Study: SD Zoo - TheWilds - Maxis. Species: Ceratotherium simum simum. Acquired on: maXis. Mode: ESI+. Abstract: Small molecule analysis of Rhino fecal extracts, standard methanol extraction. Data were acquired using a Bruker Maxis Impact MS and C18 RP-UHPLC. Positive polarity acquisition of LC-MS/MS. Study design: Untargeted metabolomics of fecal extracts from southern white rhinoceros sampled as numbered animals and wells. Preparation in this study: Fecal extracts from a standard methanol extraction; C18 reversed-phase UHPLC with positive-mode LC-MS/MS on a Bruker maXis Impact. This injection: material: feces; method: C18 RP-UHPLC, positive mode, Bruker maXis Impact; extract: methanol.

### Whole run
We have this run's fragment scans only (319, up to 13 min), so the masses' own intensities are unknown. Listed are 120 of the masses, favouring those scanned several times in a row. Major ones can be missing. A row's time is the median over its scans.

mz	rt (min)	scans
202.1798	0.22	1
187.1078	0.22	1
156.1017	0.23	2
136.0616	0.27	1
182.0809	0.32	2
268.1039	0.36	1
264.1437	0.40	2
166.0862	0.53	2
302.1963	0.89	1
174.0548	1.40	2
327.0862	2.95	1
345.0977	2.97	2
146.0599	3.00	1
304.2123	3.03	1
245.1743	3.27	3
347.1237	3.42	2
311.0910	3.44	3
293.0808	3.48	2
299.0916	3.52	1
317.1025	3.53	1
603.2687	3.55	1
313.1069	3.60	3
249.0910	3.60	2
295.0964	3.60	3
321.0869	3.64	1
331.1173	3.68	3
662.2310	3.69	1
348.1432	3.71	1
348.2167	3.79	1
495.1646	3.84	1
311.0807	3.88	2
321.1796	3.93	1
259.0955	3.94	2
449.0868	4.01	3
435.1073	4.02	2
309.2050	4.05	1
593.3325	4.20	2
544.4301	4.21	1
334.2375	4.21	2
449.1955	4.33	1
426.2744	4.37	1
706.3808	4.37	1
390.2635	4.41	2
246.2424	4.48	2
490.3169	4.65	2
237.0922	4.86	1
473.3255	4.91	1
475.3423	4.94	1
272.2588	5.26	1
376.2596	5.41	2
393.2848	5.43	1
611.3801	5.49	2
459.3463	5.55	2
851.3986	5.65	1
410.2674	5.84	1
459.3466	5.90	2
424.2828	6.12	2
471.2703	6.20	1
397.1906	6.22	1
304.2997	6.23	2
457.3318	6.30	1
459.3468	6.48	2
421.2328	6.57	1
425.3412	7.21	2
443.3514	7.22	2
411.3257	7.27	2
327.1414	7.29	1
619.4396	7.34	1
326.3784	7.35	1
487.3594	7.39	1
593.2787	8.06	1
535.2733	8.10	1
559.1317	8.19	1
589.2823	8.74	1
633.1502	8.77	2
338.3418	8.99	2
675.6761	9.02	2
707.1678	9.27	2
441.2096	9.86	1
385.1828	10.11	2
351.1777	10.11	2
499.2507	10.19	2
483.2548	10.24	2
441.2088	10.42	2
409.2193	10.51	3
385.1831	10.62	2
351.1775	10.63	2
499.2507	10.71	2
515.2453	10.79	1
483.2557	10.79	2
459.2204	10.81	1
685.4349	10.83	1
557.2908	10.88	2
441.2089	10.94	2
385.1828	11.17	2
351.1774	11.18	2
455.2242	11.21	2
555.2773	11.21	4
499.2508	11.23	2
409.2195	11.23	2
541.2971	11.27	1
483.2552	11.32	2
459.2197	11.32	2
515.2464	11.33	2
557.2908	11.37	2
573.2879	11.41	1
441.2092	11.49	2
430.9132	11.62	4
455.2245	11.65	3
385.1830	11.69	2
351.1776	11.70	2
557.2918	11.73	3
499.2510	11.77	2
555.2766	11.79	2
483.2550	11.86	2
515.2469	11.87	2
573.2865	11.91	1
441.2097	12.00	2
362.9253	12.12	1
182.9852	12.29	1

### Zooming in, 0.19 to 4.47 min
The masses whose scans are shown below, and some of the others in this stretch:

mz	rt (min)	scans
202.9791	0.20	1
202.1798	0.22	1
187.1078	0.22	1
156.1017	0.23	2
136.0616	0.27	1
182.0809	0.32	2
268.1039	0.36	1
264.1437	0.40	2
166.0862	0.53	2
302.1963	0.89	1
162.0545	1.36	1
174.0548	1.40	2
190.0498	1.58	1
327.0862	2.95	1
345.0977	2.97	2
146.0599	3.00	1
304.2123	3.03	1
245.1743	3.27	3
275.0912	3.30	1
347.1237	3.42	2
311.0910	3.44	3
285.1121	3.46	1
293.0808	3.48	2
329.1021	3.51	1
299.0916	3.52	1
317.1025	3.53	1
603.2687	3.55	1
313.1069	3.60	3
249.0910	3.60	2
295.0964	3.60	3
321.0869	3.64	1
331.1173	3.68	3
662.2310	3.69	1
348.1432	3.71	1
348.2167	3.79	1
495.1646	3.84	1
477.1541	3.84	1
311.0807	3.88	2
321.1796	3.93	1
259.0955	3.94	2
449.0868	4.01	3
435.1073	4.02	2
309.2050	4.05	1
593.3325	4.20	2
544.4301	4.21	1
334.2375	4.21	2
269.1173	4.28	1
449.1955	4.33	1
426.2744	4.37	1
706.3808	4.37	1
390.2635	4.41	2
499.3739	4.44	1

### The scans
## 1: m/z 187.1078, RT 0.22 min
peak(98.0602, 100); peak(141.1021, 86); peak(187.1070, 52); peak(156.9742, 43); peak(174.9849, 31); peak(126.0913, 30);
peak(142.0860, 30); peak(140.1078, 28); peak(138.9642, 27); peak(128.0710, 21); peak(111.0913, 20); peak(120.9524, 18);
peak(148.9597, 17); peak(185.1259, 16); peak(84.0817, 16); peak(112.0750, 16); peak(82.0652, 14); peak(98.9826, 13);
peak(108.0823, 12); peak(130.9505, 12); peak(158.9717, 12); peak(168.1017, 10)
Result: Ion formula C8H15N2O3+; adduct and structure open. (p = 0.98).
Peak assignments:
- 82.0652: C5H8N+
- 84.0817: C5H10N+
- 98.0602: C5H8NO+ (C3H7NO2 lost)
- 111.0913: C6H11N2+ (C2H4O3 lost)
- 112.0750: C6H10NO+ (C2H5NO2 lost)
- 126.0913: C7H12NO+ (CH3NO2 lost)
- 128.0710: C6H10NO2+ (C2H5NO lost)
- 141.1021: C7H13N2O+ (CH2O2 lost)
- 142.0860: C7H12NO2+ (CH3NO lost)
- 187.1070: C8H15N2O3+ (precursor)

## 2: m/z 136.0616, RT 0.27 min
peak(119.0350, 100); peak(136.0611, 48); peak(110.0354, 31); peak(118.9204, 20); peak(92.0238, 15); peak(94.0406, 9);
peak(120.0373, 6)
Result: Ion formula C5H6N5+; adduct and structure open. (p = 1.00). Likely class: Imidazopyrimidines.
Peak assignments:
- 92.0238: C4H2N3+ (CH4N2 lost)
- 94.0406: C4H4N3+ (CH2N2 lost)
- 119.0350: C5H3N4+ (NH3 lost)
- 136.0611: C5H6N5+ (precursor)

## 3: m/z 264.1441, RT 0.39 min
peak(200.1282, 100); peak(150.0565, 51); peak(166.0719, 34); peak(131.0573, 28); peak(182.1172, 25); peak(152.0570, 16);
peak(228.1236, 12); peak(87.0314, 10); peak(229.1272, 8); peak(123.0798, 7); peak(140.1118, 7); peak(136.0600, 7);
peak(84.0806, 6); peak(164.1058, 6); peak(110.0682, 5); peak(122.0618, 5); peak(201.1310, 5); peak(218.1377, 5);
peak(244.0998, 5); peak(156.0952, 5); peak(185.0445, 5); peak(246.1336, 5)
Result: Ion C11H22NO6+, likely [M+H]+ of C11H21NO6; structure open. (p = 0.93). Likely class: Carboxylic acids and derivatives.
Structure candidates for C11H21NO6 [M+H]+, most likely first:
- CC(C)CC(NCC(=O)C(O)C(O)CO)C(=O)O: 0.12
- CC(C)CC(NCC1(O)OCC(O)C1O)C(=O)O (in silico): 0.11
- none of these: 0.77
Peak assignments:
- 84.0806: C5H10N+
- 123.0798: C8H11O+
- 136.0600: C4H10NO4+
- 164.1058: C10H14NO+
- 166.0719: C5H12NO5+ (C6H10O lost)
- 182.1172: C10H16NO2+
- 200.1282: C10H18NO3+ (CH2O2 + H2O lost)
- 218.1377: C10H20NO4+ (CH2O2 lost)
- 228.1236: C11H18NO4+ (2 H2O lost)
- 246.1336: C11H20NO5+ (H2O lost)

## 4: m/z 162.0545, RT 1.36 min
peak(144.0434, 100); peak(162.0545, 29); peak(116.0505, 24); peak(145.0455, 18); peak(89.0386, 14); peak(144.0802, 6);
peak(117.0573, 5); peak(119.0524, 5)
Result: Ion C9H8NO2+, likely [M+H]+ of C9H7NO2; structure open. (p = 1.00).
Structure candidates for C9H7NO2 [M+H]+, most likely first:
- 2,4-Quinolinediol, Oc1cc(O)c2ccccc2n1: 0.22
- 2,8-Quinolinediol, O=c1ccc2cccc(O)c2[nH]1: 0.06
- quinoline-2,6-diol, Oc1ccc2nc(O)ccc2c1: 0.04
- 7-hydroxy-1H-quinolin-2-one, O=c1ccc2ccc(O)cc2[nH]1: 0.04
- none of these: 0.64
Peak assignments:
- 89.0386: C7H5+ (C2H3NO2 lost)
- 116.0505: C8H6N+ (CH2O2 lost)
- 144.0434: C9H6NO+ (H2O lost)
- 162.0545: C9H8NO2+ (precursor)

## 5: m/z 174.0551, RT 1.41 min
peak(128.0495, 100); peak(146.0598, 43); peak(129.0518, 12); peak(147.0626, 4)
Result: Ion formula C10H8NO2+; adduct and structure open. (p = 1.00). Likely class: Indoles and derivatives.
Peak assignments:
- 128.0495: C9H6N+ (CH2O2 lost)
- 146.0598: C9H8NO+ (CO lost)

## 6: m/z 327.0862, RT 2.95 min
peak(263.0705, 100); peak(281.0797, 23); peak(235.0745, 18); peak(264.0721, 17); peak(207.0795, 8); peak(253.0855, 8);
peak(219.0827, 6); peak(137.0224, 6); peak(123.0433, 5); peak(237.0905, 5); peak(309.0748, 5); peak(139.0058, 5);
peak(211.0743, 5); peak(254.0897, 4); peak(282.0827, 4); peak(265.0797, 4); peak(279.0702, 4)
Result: Ion C18H15O6+, likely [M+H]+ of C18H14O6; structure open. (p = 0.84).
Peak assignments:
- 137.0224: C7H5O3+
- 207.0795: C15H11O+
- 211.0743: C14H11O2+
- 235.0745: C16H11O2+ (C2H4O4 lost)
- 237.0905: C16H13O2+ (C2H2O4 lost)
- 253.0855: C16H13O3+ (C2H2O3 lost)
- 263.0705: C17H11O3+ (CH2O2 + H2O lost)
- 281.0797: C17H13O4+ (CH2O2 lost)
- 309.0748: C18H13O5+ (H2O lost)

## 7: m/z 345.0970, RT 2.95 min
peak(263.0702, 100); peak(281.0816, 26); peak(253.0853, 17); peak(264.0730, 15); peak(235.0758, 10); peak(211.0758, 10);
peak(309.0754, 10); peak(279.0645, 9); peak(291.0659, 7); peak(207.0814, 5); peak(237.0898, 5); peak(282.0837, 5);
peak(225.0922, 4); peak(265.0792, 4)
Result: Ion C18H17O7+, likely [M+H]+ of C18H16O7; structure open. (p = 0.99).
Peak assignments:
- 207.0814: C15H11O+
- 211.0758: C14H11O2+
- 225.0922: C15H13O2+
- 235.0758: C16H11O2+
- 237.0898: C16H13O2+
- 253.0853: C16H13O3+ (C2H4O4 lost)
- 263.0702: C17H11O3+
- 279.0645: C17H11O4+
- 281.0816: C17H13O4+ (CH2O2 + H2O lost)
- 291.0659: C18H11O4+ (3 H2O lost)
- 309.0754: C18H13O5+ (2 H2O lost)

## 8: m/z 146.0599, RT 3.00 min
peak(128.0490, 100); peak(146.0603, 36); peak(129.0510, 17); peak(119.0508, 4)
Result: Ion formula C9H8NO+; adduct and structure open. (p = 1.00).
Peak assignments:
- 128.0490: C9H6N+ (H2O lost)
- 146.0603: C9H8NO+ (precursor)

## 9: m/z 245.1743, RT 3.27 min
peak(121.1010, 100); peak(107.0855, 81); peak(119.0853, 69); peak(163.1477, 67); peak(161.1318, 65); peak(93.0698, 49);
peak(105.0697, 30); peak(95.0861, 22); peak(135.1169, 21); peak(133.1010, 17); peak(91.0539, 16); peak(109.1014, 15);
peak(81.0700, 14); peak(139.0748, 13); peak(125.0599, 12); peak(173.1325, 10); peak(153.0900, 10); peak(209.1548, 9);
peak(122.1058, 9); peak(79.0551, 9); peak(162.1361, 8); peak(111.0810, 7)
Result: Ion C13H25O4+, likely [M+H]+ of C13H24O4; structure open. (p = 0.95). Likely class: Prenol lipids.
Peak assignments:
- 79.0551: C6H7+
- 81.0700: C6H9+
- 91.0539: C7H7+
- 93.0698: C7H9+
- 95.0861: C7H11+
- 105.0697: C8H9+
- 107.0855: C8H11+
- 109.1014: C8H13+
- 111.0810: C7H11O+
- 119.0853: C9H11+
- 121.1010: C9H13+
- 125.0599: C7H9O2+
- 133.1010: C10H13+
- 135.1169: C10H15+
- 161.1318: C12H17+
- 163.1477: C12H19+
- 173.1325: C13H17+
- 209.1548: C13H21O2+ (2 H2O lost)

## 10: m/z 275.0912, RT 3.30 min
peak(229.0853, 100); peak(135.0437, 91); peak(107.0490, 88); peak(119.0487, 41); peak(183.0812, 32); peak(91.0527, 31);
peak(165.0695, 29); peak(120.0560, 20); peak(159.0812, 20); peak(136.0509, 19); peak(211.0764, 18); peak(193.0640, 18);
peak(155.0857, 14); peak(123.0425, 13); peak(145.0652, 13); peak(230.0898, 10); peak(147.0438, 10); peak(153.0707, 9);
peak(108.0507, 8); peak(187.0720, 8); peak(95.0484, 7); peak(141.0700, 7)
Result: Ion C15H15O5+, likely [M+H]+ of C15H14O5; structure open. (p = 0.98). Likely class: Stilbenes.
Structure candidates for C15H14O5 [M+H]+, most likely first:
- O=C(O)C(Cc1ccc(O)cc1)c1cc(O)cc(O)c1 (in silico): 0.06
- 3-(2,4-dihydroxyphenyl)-2-(4-hydroxyphenyl)propanoic acid, O=C(O)C(Cc1ccc(O)cc1O)c1ccc(O)cc1: 0.03
- O=C(O)C(Cc1cccc(O)c1)c1cc(O)cc(O)c1 (in silico): 0.03
- none of these: 0.88
Peak assignments:
- 95.0484: C6H7O+
- 107.0490: C7H7O+
- 119.0487: C8H7O+
- 135.0437: C8H7O2+
- 141.0700: C11H9+
- 145.0652: C10H9O+
- 147.0438: C9H7O2+
- 153.0707: C12H9+
- 155.0857: C12H11+
- 159.0812: C11H11O+
- 165.0695: C13H9+
- 183.0812: C13H11O+ (C2H4O4 lost)
- 193.0640: C14H9O+
- 211.0764: C14H11O2+ (CH2O2 + H2O lost)
- 229.0853: C14H13O3+ (CH2O2 lost)

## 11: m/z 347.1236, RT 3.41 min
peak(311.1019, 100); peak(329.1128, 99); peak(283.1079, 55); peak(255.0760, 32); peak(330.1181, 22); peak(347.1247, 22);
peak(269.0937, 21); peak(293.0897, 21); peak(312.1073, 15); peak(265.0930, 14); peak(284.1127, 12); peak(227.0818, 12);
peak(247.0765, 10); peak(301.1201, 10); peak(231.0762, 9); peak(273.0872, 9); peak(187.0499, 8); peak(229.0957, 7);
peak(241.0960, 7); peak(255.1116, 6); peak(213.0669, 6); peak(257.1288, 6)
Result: Ion C17H19N2O6+, likely [M+H]+ of C17H18N2O6; structure open. (p = 0.93).
Peak assignments:
- 187.0499: C10H7N2O2+
- 213.0669: C12H9N2O2+
- 227.0818: C13H11N2O2+
- 229.0957: C13H13N2O2+
- 231.0762: C12H11N2O3+
- 241.0960: C14H13N2O2+
- 255.0760: C14H11N2O3+ (C3H8O3 lost)
- 255.1116: C15H15N2O2+ (C2H4O4 lost)
- 257.1288: C15H17N2O2+ (C2H2O4 lost)
- 269.0937: C15H13N2O3+ (C2H6O3 lost)
- 273.0872: C14H13N2O4+ (C3H6O2 lost)
- 283.1079: C16H15N2O3+ (CH2O2 + H2O lost)
- 293.0897: C17H13N2O3+ (3 H2O lost)
- 301.1201: C16H17N2O4+ (CH2O2 lost)
- 311.1019: C17H15N2O4+ (2 H2O lost)
- 329.1128: C17H17N2O5+ (H2O lost)
- 347.1247: C17H19N2O6+ (precursor)

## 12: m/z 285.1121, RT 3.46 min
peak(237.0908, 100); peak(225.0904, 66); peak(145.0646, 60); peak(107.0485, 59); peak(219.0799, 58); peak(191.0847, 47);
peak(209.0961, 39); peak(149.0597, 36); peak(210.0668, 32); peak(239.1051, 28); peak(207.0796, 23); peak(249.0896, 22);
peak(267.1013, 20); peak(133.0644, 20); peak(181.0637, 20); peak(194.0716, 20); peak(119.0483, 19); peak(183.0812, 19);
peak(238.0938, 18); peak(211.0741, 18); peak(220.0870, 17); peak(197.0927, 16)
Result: Ion formula C17H17O4+; adduct and structure open. (p = 1.00).
Peak assignments:
- 107.0485: C7H7O+
- 119.0483: C8H7O+
- 133.0644: C9H9O+
- 145.0646: C10H9O+
- 149.0597: C9H9O2+
- 181.0637: C13H9O+
- 183.0812: C13H11O+
- 191.0847: C15H11+ (C2H6O4 lost)
- 207.0796: C15H11O+ (C2H6O3 lost)
- 209.0961: C15H13O+ (C2H4O3 lost)
- 211.0741: C14H11O2+ (C3H6O2 lost)
- 219.0799: C16H11O+
- 225.0904: C15H13O2+ (C2H4O2 lost)
- 237.0908: C16H13O2+ (CH4O2 lost)
- 239.1051: C16H15O2+ (CH2O2 lost)
- 249.0896: C17H13O2+ (2 H2O lost)
- 267.1013: C17H15O3+ (H2O lost)

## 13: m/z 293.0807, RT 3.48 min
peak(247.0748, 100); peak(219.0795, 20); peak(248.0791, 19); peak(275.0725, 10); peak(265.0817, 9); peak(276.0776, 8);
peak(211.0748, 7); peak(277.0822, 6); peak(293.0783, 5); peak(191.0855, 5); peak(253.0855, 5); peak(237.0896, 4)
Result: Ion formula C18H13O4+; adduct and structure open. (p = 1.00).
Structure candidates for C18H12O4 [M+H]+, most likely first:
- 2,3-bis(4-hydroxyphenyl)cyclohexa-2,5-diene-1,4-dione, O=C1C=CC(=O)C(c2ccc(O)cc2)=C1c1ccc(O)cc1: 0.06
- 4,5,9-trihydroxy-2-methylbenzo[b]fluoren-10-one, Cc1cc(O)c2c(c1)C=C1C(=O)c3c(O)cccc3C(O)=C12: 0.04
- none of these: 0.90
Peak assignments:
- 191.0855: C15H11+
- 211.0748: C14H11O2+ (C4H2O2 lost)
- 219.0795: C16H11O+ (C2H2O3 lost)
- 237.0896: C16H13O2+ (C2O2 lost)
- 247.0748: C17H11O2+ (CH2O2 lost)
- 293.0783: C18H13O4+ (precursor)

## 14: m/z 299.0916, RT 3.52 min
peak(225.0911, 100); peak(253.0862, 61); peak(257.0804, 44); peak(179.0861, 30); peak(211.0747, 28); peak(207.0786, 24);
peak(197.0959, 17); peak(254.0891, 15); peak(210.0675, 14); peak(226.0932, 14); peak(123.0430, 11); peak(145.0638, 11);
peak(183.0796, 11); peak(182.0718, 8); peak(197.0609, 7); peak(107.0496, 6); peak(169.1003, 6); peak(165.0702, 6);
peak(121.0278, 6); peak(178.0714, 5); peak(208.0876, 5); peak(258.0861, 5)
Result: Ion formula C17H15O5+; adduct and structure open. (p = 1.00).
Peak assignments:
- 107.0496: C7H7O+
- 121.0278: C7H5O2+
- 145.0638: C10H9O+
- 165.0702: C13H9+
- 169.1003: C13H13+
- 179.0861: C14H11+
- 183.0796: C13H11O+
- 197.0609: C13H9O2+
- 197.0959: C14H13O+
- 207.0786: C15H11O+ (C2H4O4 lost)
- 211.0747: C14H11O2+ (C3H4O3 lost)
- 225.0911: C15H13O2+ (C2H2O3 lost)
- 253.0862: C16H13O3+ (CH2O2 lost)
- 257.0804: C15H13O4+ (C2H2O lost)

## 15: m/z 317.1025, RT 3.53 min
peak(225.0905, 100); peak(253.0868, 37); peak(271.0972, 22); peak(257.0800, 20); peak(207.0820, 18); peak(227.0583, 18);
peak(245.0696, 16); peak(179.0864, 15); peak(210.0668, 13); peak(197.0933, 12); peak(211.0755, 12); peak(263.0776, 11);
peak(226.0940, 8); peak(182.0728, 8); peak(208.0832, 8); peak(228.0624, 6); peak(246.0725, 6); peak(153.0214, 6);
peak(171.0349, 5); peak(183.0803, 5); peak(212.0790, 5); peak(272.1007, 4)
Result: Ion C17H17O6+, likely [M+H]+ of C17H16O6; structure open. (p = 0.93).
Structure candidates for C17H16O6 [M+H]+, most likely first:
- O=C(O)Cc1cc(Cc2ccc(O)c(CC(=O)O)c2)ccc1O: 0.08
- O=C(O)CCc1ccc(O)c(-c2cc(CC(=O)O)ccc2O)c1 (in silico): 0.03
- none of these: 0.89
Peak assignments:
- 179.0864: C14H11+
- 183.0803: C13H11O+
- 211.0755: C14H11O2+
- 225.0905: C15H13O2+ (C2H4O4 lost)
- 253.0868: C16H13O3+ (CH2O2 + H2O lost)
- 257.0800: C15H13O4+ (C2H4O2 lost)
- 271.0972: C16H15O4+ (CH2O2 lost)

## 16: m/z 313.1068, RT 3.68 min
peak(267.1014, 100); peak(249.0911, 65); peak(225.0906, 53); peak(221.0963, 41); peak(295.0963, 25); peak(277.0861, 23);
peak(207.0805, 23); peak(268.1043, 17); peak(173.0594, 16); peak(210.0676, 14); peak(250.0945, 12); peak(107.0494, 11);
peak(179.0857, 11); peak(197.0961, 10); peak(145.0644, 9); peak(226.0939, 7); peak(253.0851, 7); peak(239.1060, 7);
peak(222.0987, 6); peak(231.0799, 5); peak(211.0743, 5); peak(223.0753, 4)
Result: Ion C18H17O5+, likely [M+H]+ of C18H16O5; structure open. (p = 0.90).
Peak assignments:
- 107.0494: C7H7O+
- 145.0644: C10H9O+
- 173.0594: C11H9O2+
- 179.0857: C14H11+
- 197.0961: C14H13O+
- 207.0805: C15H11O+
- 211.0743: C14H11O2+
- 221.0963: C16H13O+ (C2H4O4 lost)
- 223.0753: C15H11O2+ (C3H6O3 lost)
- 225.0906: C15H13O2+ (C3H4O3 lost)
- 231.0799: C17H11O+
- 239.1060: C16H15O2+ (C2H2O3 lost)
- 249.0911: C17H13O2+ (CH2O2 + H2O lost)
- 253.0851: C16H13O3+ (C2H4O2 lost)
- 267.1014: C17H15O3+ (CH2O2 lost)
- 277.0861: C18H13O3+ (2 H2O lost)
- 295.0963: C18H15O4+ (H2O lost)

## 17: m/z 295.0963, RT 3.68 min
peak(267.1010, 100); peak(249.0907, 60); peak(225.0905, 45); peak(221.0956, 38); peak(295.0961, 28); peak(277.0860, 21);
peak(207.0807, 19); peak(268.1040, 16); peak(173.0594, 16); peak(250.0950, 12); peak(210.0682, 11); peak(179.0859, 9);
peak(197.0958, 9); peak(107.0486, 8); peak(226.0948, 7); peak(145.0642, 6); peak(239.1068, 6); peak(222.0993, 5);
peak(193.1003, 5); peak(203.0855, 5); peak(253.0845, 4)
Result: Ion formula C18H15O4+; adduct and structure open. (p = 1.00).
Peak assignments:
- 107.0486: C7H7O+
- 145.0642: C10H9O+
- 173.0594: C11H9O2+
- 179.0859: C14H11+
- 193.1003: C15H13+
- 197.0958: C14H13O+ (C4H2O3 lost)
- 203.0855: C16H11+ (C2H4O4 lost)
- 207.0807: C15H11O+ (C3H4O3 lost)
- 221.0956: C16H13O+ (C2H2O3 lost)
- 225.0905: C15H13O2+ (C3H2O2 lost)
- 239.1068: C16H15O2+ (C2O2 lost)
- 249.0907: C17H13O2+ (CH2O2 lost)
- 253.0845: C16H13O3+ (C2H2O lost)
- 267.1010: C17H15O3+ (CO lost)
- 277.0860: C18H13O3+ (H2O lost)
- 295.0961: C18H15O4+ (precursor)

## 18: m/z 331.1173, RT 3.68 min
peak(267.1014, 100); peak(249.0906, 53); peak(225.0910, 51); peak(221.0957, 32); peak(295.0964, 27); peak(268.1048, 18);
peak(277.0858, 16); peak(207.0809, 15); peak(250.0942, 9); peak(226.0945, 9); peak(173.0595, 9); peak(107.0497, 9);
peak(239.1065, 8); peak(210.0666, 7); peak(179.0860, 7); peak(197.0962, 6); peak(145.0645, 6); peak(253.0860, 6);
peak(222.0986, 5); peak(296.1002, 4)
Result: Ion C18H19O6+, likely [M+H]+ of C18H18O6; structure open. (p = 1.00).
Peak assignments:
- 107.0497: C7H7O+
- 145.0645: C10H9O+
- 173.0595: C11H9O2+
- 179.0860: C14H11+
- 197.0962: C14H13O+
- 207.0809: C15H11O+
- 221.0957: C16H13O+
- 225.0910: C15H13O2+
- 239.1065: C16H15O2+ (C2H4O4 lost)
- 249.0906: C17H13O2+
- 253.0860: C16H13O3+ (C2H6O3 lost)
- 267.1014: C17H15O3+ (CH2O2 + H2O lost)
- 277.0858: C18H13O3+ (3 H2O lost)
- 295.0964: C18H15O4+ (2 H2O lost)

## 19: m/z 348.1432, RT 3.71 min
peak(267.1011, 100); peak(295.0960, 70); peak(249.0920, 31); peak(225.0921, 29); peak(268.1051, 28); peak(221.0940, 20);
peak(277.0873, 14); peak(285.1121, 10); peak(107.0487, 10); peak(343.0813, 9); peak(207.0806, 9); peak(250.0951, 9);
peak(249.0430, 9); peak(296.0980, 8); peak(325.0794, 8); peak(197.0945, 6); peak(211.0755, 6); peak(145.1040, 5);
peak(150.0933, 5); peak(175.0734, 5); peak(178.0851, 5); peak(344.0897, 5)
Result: Comes out with scan 18, and together they fit one molecule, C18H18O6, as [M+H]+ there and [M+NH4]+ here. So this ion is probably C18H22NO6+.
Peak assignments:
- 107.0487: C7H7O+
- 178.0851: C10H12NO2+
- 197.0945: C14H13O+
- 207.0806: C15H11O+
- 211.0755: C14H11O2+
- 221.0940: C16H13O+
- 225.0921: C15H13O2+
- 249.0920: C17H13O2+
- 267.1011: C17H15O3+
- 277.0873: C18H13O3+
- 285.1121: C17H17O4+ (CH5NO2 lost)
- 295.0960: C18H15O4+ (2 H2O + NH3 lost)

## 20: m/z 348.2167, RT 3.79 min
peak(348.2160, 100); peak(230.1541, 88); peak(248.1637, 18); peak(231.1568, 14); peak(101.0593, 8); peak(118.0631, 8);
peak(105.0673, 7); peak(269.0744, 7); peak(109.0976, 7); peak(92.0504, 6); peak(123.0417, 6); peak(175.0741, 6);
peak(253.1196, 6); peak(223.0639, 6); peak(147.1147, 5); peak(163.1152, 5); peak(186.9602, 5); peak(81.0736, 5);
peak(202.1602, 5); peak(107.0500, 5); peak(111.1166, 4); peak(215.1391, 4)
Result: Ion formula C20H30NO4+; adduct and structure open. (p = 0.99).
Peak assignments:
- 92.0504: C6H6N+
- 101.0593: C5H9O2+
- 107.0500: C7H7O+
- 111.1166: C8H15+
- 175.0741: C11H11O2+
- 202.1602: C14H20N+
- 230.1541: C15H20NO+
- 248.1637: C15H22NO2+
- 348.2160: C20H30NO4+ (precursor)

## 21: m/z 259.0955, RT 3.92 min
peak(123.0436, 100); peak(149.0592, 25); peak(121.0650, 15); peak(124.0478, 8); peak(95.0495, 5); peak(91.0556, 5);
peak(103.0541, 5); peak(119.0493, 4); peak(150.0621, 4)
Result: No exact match. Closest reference: butein, O=C(C=Cc1ccc(O)c(O)c1)c1ccc(O)cc1O ([M+H]+ 273.0757), shifted by -13.9793 (+H2 -O). 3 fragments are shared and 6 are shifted. So [M+H]+ of C15H14O4. The formula is firmer than the structure.
Peak assignments:
- 95.0495: C6H7O+
- 103.0541: C8H7+
- 121.0650: C8H9O+
- 149.0592: C9H9O2+

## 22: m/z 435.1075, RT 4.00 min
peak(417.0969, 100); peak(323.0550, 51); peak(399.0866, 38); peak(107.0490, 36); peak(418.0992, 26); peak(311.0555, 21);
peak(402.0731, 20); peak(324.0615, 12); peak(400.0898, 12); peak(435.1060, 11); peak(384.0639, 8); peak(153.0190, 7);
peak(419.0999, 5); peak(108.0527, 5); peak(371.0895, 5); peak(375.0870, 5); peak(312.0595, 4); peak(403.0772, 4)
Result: Ion C24H19O8+, likely [M+H]+ of C24H18O8; structure open. (p = 0.94).
Peak assignments:
- 107.0490: C7H7O+
- 153.0190: C7H5O4+
- 311.0555: C17H11O6+
- 323.0550: C18H11O6+
- 371.0895: C23H15O5+ (CH2O2 + H2O lost)
- 375.0870: C22H15O6+ (C2H4O2 lost)
- 399.0866: C24H15O6+ (2 H2O lost)
- 417.0969: C24H17O7+ (H2O lost)
- 435.1060: C24H19O8+ (precursor)

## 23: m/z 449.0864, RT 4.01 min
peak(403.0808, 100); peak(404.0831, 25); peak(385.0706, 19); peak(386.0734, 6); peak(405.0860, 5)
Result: Ion C24H17O9+, likely [M+H]+ of C24H16O9; structure open. (p = 0.98).
Structure candidates for C24H16O9 [M+H]+, most likely first:
- CC(C(=O)O)c1c(O)cc2c(c1C(=O)O)C1(OC(=O)c3ccccc31)c1ccc(O)cc1O2: 0.04
- 11-O-Demethyl-6-deoxypradinone I, Cc1cc2c(c(O)c1C(=O)O)-c1c(cc3c(c1O)C(=O)c1cc(O)cc(O)c1C3=O)CC2O: 0.04
- CC(C(=O)O)c1ccc2c(c1C(=O)O)C(=O)OC21c2ccc(O)cc2Oc2cc(O)ccc21: 0.04
- none of these: 0.88
Peak assignments:
- 385.0706: C23H13O6+ (CH2O2 + H2O lost)
- 403.0808: C23H15O7+ (CH2O2 lost)

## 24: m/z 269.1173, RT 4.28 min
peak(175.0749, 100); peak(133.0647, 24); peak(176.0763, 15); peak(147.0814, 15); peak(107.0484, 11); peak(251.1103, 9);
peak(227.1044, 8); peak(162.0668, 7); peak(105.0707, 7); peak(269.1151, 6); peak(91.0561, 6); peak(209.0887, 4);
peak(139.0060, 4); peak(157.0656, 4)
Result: Ion formula C17H17O3+; adduct and structure open. (p = 1.00).
Peak assignments:
- 105.0707: C8H9+
- 107.0484: C7H7O+
- 133.0647: C9H9O+
- 147.0814: C10H11O+
- 157.0656: C11H9O+
- 175.0749: C11H11O2+ (C6H6O lost)
- 227.1044: C15H15O2+ (C2H2O lost)
- 269.1151: C17H17O3+ (precursor)

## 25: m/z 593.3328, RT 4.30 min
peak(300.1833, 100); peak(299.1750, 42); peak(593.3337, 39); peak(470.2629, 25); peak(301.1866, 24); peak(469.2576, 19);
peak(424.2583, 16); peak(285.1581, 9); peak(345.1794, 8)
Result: Ion C33H45N4O6+, likely [M+H]+ of C33H44N4O6; structure open. (p = 0.96). Likely class: Tetrapyrroles and derivatives.
Structure candidates for C33H44N4O6 [M+H]+, most likely first:
- Urobilinogen, CCC1=C(C)C(Cc2[nH]c(Cc3[nH]c(CC4NC(=O)C(C)=C4CC)c(C)c3CCC(=O)O)c(CCC(=O)O)c2C)NC1=O: 0.49
- CCC=C(C)C(Cc1[nH]c(C=C2N=C(CC3NC(=O)C(C)=C3CC)C(C)=C2CCC(=O)O)c(CCC(=O)O)c1C)NC=O: 0.04
- none of these: 0.47
Peak assignments:
- 285.1581: C17H21N2O2+
- 299.1750: C18H23N2O2+
- 345.1794: C19H25N2O4+
- 424.2583: C25H34N3O3+
- 469.2576: C28H37O6+
- 470.2629: C26H36N3O5+
- 593.3337: C33H45N4O6+ (precursor)

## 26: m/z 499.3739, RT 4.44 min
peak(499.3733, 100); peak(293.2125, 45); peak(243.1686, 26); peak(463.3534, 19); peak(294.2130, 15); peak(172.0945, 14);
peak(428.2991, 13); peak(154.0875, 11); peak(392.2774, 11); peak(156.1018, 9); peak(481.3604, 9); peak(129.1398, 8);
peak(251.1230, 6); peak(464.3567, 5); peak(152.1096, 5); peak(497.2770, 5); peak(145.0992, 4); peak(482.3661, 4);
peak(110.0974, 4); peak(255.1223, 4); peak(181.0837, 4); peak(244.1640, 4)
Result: Ion formula C27H51N2O6+; adduct and structure open. (p = 0.95). Likely class: Fatty Acyls.
Peak assignments:
- 110.0974: C7H12N+
- 129.1398: C7H17N2+
- 156.1018: C8H14NO2+
- 243.1686: C12H23N2O3+
- 251.1230: C9H19N2O6+
- 255.1223: C13H19O5+
- 293.2125: C18H29O3+
- 428.2991: C23H42NO6+ (C4H9N lost)
- 463.3534: C27H47N2O4+ (2 H2O lost)
- 481.3604: C27H49N2O5+ (H2O lost)
- 499.3733: C27H51N2O6+ (precursor)

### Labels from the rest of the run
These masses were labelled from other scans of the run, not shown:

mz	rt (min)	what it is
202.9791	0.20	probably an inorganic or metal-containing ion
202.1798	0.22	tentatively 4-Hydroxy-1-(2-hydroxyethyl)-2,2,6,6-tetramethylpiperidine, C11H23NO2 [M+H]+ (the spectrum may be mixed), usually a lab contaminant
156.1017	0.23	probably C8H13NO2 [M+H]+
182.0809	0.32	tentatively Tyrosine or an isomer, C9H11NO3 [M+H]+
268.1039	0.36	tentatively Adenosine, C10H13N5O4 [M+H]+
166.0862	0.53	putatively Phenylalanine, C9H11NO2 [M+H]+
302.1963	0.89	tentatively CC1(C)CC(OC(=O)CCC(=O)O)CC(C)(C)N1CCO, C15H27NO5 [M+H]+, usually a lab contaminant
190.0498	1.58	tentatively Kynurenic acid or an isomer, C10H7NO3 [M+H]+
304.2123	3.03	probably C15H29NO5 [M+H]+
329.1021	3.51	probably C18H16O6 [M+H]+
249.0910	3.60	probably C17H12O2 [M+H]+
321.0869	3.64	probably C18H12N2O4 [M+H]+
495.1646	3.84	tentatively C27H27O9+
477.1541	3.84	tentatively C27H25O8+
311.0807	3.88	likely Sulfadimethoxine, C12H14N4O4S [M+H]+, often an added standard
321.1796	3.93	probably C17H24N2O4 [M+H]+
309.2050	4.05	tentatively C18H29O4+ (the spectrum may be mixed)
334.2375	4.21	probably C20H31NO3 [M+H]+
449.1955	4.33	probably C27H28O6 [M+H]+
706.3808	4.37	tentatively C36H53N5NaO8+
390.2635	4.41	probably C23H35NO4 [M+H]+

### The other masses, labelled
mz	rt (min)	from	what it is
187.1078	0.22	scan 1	C8H15N2O3+
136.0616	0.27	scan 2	C5H6N5+
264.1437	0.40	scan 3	probably C11H21NO6 [M+H]+
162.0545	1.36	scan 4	probably C9H7NO2 [M+H]+
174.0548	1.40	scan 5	C10H8NO2+
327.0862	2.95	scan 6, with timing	probably [M+H-H2O]+ of the molecule that gives 345.0977 (C18H16O7)
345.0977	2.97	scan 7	probably C18H16O7 [M+H]+
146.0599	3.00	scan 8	C9H8NO+
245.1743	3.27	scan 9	probably C13H24O4 [M+H]+
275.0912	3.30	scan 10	probably C15H14O5 [M+H]+
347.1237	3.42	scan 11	probably C17H18N2O6 [M+H]+
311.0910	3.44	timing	probably [M+H-H2O]+ of the molecule that gives 329.1021 (C18H16O6)
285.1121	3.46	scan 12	C17H17O4+
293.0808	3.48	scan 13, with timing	probably [M+H-2H2O]+ of the molecule that gives 329.1021 (C18H16O6)
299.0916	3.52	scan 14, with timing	probably [M+H-H2O]+ of the molecule that gives 317.1025 (C17H16O6)
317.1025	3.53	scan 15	probably C17H16O6 [M+H]+
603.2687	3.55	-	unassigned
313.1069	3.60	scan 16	probably C18H16O5 [M+H]+
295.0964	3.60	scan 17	C18H15O4+
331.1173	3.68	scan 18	probably C18H18O6 [M+H]+
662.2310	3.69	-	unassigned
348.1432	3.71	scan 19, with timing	probably [M+NH4]+ of the molecule that gives 331.1173 (C18H18O6)
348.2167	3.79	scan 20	C20H30NO4+
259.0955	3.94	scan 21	probably C15H14O4 [M+H]+
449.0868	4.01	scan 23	probably C24H16O9 [M+H]+
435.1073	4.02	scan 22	probably C24H18O8 [M+H]+
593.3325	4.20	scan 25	probably C33H44N4O6 [M+H]+
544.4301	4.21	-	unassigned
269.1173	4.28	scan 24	C17H17O3+
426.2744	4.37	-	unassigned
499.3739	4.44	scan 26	C27H51N2O6+

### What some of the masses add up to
- At 2.97 min, 2 masses probably come from one molecule, C18H16O7: 345.0977 [M+H]+ and 327.0862 [M+H-H2O]+.
- At 3.51 min, 3 masses probably come from one molecule, C18H16O6: 329.1021 [M+H]+, 311.0910 [M+H-H2O]+ and 293.0808 [M+H-2H2O]+.
- At 3.53 min, 2 masses probably come from one molecule, C17H16O6: 317.1025 [M+H]+ and 299.0916 [M+H-H2O]+.
- At 3.68 min, 2 masses probably come from one molecule, C18H18O6: 331.1173 [M+H]+ and 348.1432 [M+NH4]+.